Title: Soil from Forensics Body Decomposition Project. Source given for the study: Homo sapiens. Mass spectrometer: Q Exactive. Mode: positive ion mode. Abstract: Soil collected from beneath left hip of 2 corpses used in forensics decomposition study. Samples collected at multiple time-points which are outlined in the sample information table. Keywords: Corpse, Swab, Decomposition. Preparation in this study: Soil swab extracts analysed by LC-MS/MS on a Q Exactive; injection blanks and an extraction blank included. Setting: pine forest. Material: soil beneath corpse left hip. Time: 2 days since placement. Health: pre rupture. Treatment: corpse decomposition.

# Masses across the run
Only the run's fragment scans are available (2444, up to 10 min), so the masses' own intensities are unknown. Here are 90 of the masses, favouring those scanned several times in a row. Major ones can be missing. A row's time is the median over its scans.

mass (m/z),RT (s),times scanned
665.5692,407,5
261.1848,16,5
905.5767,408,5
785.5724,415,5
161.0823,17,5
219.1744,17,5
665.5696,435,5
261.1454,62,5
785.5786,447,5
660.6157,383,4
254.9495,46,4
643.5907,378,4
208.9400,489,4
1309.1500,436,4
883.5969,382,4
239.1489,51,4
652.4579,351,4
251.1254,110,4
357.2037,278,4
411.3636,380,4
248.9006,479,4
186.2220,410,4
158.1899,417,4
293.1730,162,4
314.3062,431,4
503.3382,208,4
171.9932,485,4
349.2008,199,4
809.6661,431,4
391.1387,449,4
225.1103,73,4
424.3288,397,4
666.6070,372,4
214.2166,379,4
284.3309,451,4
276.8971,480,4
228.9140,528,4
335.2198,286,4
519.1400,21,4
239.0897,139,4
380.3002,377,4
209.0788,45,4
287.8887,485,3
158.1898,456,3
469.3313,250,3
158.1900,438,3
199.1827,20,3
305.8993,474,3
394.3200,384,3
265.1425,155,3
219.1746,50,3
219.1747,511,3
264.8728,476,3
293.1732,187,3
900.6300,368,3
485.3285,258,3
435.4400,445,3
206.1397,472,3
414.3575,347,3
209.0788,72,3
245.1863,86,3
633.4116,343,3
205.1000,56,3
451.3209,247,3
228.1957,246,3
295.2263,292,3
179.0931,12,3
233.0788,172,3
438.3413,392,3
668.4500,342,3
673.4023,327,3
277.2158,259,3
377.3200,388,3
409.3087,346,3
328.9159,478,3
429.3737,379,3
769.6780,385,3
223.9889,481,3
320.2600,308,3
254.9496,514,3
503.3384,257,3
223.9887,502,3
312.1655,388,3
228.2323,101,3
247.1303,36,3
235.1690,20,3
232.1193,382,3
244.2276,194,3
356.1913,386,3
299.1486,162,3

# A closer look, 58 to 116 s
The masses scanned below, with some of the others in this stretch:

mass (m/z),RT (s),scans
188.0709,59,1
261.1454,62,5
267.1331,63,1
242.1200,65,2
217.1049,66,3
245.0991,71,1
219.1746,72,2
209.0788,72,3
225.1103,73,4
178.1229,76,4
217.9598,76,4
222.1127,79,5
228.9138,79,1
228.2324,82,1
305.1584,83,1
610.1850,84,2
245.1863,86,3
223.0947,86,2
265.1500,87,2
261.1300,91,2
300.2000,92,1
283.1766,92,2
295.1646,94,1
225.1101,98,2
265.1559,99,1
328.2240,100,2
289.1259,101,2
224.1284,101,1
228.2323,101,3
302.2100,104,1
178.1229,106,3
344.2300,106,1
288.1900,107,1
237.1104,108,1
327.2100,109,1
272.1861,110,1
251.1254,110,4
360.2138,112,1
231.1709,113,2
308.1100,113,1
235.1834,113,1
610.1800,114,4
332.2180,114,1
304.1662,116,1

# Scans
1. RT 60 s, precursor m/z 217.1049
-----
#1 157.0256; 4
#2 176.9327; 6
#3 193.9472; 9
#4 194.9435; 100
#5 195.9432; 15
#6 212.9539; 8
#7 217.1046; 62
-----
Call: Likely inorganic or metal-containing ion. Estimated probability 0.80.

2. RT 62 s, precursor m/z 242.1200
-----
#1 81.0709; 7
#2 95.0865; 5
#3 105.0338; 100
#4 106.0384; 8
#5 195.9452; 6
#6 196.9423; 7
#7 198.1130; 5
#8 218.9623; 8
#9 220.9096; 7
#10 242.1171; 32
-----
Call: Low-mass fragments fit 95.0865 C7H11+, 81.0709 C6H9+. Formula candidates: C12H20NO2S+, score 0.13.

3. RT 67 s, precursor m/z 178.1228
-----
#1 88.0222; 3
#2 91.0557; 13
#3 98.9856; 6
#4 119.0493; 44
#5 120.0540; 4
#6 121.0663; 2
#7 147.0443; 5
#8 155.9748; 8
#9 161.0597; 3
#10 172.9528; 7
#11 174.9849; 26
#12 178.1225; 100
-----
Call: Best ion formula, uncertain: C11H16NO+.

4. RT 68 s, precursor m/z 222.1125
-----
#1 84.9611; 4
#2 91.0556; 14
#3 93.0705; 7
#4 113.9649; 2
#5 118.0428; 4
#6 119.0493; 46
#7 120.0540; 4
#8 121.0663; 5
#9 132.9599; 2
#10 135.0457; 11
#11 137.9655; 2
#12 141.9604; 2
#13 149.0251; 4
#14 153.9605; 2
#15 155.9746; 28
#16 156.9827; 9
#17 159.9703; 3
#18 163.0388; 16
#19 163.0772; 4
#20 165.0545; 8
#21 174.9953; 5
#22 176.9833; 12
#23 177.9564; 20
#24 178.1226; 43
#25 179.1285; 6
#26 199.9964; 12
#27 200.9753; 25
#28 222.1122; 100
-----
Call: Composition C12H16NO3+; not identified further.

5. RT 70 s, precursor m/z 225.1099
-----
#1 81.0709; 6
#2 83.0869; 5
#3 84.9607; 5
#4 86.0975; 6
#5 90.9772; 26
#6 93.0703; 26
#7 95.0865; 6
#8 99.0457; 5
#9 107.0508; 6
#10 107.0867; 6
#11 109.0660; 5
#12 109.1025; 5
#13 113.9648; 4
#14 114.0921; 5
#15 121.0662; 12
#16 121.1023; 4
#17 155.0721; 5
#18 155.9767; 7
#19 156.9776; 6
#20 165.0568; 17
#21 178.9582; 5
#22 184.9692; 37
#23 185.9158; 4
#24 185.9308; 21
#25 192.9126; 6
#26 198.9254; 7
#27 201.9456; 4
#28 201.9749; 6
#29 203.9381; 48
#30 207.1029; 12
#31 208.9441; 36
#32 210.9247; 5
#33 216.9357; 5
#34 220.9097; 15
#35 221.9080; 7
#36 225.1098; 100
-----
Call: Low-mass fragments fit 95.0865 C7H11+, 81.0709 C6H9+.

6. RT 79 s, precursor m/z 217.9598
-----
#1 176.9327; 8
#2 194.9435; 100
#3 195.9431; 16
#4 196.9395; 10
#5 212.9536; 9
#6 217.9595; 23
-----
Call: Likely inorganic or metal-containing ion. Estimated probability 0.80.

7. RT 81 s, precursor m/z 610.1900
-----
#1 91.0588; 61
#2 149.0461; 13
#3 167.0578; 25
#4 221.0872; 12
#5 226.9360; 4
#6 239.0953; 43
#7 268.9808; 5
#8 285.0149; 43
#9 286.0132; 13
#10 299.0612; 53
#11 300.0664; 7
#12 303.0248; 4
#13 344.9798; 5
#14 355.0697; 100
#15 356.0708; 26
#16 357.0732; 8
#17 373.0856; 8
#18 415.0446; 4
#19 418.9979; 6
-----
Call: Likely siloxane background ion. Estimated probability 0.95.

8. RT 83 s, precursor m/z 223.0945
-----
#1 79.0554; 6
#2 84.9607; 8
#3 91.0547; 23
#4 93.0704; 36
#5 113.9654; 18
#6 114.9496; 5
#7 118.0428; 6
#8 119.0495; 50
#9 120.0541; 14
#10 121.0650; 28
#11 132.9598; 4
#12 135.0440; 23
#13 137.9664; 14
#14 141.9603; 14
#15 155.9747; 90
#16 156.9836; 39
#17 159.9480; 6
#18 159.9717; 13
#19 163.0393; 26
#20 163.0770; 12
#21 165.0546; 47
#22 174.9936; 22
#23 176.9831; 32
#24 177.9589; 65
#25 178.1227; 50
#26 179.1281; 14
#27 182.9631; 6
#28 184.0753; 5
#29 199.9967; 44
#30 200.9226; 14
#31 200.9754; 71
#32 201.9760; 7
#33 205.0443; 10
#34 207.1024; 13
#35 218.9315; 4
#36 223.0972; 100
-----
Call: Low-mass fragments fit 93.0704 C7H9+, 79.0554 C6H7+.

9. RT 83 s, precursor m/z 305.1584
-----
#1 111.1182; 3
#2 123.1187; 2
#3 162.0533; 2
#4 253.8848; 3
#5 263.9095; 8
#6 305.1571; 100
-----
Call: Best ion formula, uncertain: C12H26NaO7+. This ion alone may not settle the call.

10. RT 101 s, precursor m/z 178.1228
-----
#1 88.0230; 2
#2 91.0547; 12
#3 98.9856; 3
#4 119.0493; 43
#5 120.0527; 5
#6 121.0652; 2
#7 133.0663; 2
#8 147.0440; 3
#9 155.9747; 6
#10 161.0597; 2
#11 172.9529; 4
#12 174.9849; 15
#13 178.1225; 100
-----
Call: Composition C11H16NO+; not identified further. Estimated probability 1.00.
Peaks: 91.0547 = C7H7+ (C4H9NO lost); 119.0493 = C8H7O+ (C3H9N lost); 121.0652 = C8H9O+ (C3H7N lost); 178.1225 = C11H16NO+ precursor

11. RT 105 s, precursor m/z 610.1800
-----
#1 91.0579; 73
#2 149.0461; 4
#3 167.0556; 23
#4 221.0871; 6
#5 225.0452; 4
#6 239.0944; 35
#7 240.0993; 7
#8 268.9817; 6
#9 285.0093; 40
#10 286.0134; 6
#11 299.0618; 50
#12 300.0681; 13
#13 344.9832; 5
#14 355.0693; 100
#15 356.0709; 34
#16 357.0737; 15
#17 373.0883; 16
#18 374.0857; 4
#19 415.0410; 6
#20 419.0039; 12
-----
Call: Likely siloxane background ion. Estimated probability 0.95.

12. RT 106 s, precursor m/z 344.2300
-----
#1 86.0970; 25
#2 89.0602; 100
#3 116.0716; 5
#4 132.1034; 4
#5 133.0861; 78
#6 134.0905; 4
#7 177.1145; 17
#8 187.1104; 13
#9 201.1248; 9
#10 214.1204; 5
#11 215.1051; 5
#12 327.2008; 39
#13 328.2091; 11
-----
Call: Composition C14H34NO8+; not identified further. Estimated probability 1.00.
Peaks: 89.0602 = C4H9O2+; 133.0861 = C6H13O3+; 177.1145 = C11H15NO+•; 327.2008 = C14H31O8+ (NH3 lost)

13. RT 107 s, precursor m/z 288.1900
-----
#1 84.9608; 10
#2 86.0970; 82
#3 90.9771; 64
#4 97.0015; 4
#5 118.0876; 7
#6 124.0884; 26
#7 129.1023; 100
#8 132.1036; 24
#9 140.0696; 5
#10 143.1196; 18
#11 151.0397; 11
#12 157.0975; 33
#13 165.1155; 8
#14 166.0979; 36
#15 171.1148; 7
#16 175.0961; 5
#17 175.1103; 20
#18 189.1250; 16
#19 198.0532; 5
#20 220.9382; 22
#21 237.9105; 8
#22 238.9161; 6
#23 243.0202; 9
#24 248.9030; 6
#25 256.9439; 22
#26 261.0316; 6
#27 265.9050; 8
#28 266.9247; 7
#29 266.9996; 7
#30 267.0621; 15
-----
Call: Likely formula C13H25N3O4 ([M+H]+, ion C13H26N3O4+). A better scan would help confirm this. Estimated probability 0.87.
Peaks: 86.0970 = C5H12N+; 129.1023 = C6H13N2O+ (C7H13NO3 lost); 151.0397 = C8H7O3+; 157.0975 = C7H13N2O2+ (C6H13NO2 lost); 175.0961 = C8H15O4+ (C5H11N3 lost); 175.1103 = C10H13N3+•

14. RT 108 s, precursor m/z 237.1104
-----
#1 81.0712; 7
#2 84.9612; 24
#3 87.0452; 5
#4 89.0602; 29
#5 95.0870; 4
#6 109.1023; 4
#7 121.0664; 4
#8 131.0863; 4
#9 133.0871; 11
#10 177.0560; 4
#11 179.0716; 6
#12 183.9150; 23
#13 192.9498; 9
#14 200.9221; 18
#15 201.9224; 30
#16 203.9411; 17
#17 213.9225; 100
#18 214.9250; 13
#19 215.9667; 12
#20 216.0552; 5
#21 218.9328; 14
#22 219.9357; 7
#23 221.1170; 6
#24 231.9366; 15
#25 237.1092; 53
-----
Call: Low-mass fragments fit 133.0871 C6H13O3+, 89.0602 C4H9O2+.

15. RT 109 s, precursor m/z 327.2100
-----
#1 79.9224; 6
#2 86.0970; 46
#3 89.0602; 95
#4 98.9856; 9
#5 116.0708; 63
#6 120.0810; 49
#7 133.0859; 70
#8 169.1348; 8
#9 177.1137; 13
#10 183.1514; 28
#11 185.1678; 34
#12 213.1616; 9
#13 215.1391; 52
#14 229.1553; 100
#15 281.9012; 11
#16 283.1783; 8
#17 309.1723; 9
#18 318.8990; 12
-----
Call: Low-mass fragments fit 169.1348 C9H17N2O+, 120.0810 C8H10N+, 116.0708 C5H10NO2+, 89.0602 C4H9O2+, 86.0970 C5H12N+.

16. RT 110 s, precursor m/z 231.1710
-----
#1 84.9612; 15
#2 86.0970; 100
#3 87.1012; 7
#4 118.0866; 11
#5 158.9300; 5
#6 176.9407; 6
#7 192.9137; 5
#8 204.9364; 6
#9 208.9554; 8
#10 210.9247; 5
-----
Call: Likely formula C11H22N2O3 ([M+H]+, ion C11H23N2O3+). A better scan would help confirm this. Estimated probability 0.87.
Peaks: 86.0970 = C5H12N+ (C6H11NO3 lost); 118.0866 = C5H12NO2+ (C6H11NO lost)

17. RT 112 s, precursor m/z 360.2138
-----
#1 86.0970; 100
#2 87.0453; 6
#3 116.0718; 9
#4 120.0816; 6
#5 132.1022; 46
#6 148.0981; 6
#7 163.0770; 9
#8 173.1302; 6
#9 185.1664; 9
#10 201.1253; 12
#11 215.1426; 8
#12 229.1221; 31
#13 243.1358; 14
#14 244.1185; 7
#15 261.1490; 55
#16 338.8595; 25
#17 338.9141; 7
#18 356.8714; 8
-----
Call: Likely formula C16H29N3O6 ([M+H]+, ion C16H30N3O6+). A better scan would help confirm this. Estimated probability 0.75.
Peaks: 86.0970 = C5H12N+; 116.0718 = C5H10NO2+; 120.0816 = C8H10N+; 132.1022 = C6H14NO2+; 148.0981 = C6H14NO3+; 215.1426 = C15H19O+; 229.1221 = C15H17O2+; 243.1358 = C11H19N2O4+ (C5H11NO2 lost); 244.1185 = C11H18NO5+ (C5H12N2O lost); 261.1490 = C14H19N3O2+•
Ranked candidates for C16H29N3O6 [M+H]+: 0.31 Ile-Glu-Val, CCC(C)C(N)C(=O)NC(CCC(=O)O)C(=O)NC(C(=O)O)C(C)C; 0.06 Leu-Glu-Val, CC(C)CC(N)C(=O)NC(CCC(=O)O)C(=O)NC(C(=O)O)C(C)C; 0.63 other

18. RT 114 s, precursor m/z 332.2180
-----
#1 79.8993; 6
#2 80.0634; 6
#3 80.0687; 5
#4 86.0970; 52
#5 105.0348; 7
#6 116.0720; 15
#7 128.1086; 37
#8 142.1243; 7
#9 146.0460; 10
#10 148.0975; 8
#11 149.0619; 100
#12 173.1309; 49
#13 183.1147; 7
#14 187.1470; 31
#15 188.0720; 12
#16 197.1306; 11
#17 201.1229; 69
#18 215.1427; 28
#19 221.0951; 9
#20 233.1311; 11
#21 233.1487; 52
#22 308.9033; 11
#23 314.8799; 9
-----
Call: Composition C15H30N3O5+; not identified further. A better scan would help confirm this.

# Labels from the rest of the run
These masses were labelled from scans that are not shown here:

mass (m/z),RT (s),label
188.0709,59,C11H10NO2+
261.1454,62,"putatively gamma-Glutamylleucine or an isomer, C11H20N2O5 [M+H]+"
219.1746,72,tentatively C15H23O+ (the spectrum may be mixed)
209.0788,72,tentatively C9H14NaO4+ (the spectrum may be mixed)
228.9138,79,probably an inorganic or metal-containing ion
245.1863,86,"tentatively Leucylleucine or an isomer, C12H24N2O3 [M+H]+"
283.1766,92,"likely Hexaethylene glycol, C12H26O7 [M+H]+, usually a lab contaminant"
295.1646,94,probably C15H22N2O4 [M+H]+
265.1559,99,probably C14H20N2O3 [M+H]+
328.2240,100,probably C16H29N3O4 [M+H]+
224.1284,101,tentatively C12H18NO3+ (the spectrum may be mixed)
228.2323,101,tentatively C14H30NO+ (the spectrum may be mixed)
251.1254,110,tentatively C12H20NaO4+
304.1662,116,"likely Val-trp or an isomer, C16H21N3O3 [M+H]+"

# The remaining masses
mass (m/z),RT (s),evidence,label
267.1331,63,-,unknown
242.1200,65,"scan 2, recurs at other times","unknown (perhaps background, or a peak's tail)"
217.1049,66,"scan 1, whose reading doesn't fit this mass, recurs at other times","unknown (perhaps background, or a peak's tail)"
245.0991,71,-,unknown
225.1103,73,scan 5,unknown
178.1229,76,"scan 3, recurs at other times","tentatively C11H16NO+ (perhaps background, or a peak's tail)"
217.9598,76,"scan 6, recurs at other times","probably an inorganic or metal-containing ion (perhaps background, or a peak's tail)"
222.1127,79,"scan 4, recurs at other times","probably C12H16NO3+ (perhaps background, or a peak's tail)"
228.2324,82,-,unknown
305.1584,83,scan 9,tentatively C12H26NaO7+
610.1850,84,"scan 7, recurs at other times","probably a siloxane background ion (perhaps background, or a peak's tail)"
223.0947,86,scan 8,unknown
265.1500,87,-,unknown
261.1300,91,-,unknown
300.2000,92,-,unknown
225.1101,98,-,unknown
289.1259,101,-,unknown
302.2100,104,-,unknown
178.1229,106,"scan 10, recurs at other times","C11H16NO+ (perhaps background, or a peak's tail)"
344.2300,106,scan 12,C14H34NO8+
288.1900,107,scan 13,probably C13H25N3O4 [M+H]+
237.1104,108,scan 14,unknown
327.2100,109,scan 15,unknown
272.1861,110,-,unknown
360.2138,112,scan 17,probably C16H29N3O6 [M+H]+
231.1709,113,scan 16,probably C11H22N2O3 [M+H]+
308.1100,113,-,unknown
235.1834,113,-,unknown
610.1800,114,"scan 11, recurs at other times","probably a siloxane background ion (perhaps background, or a peak's tail)"
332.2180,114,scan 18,probably C15H30N3O5+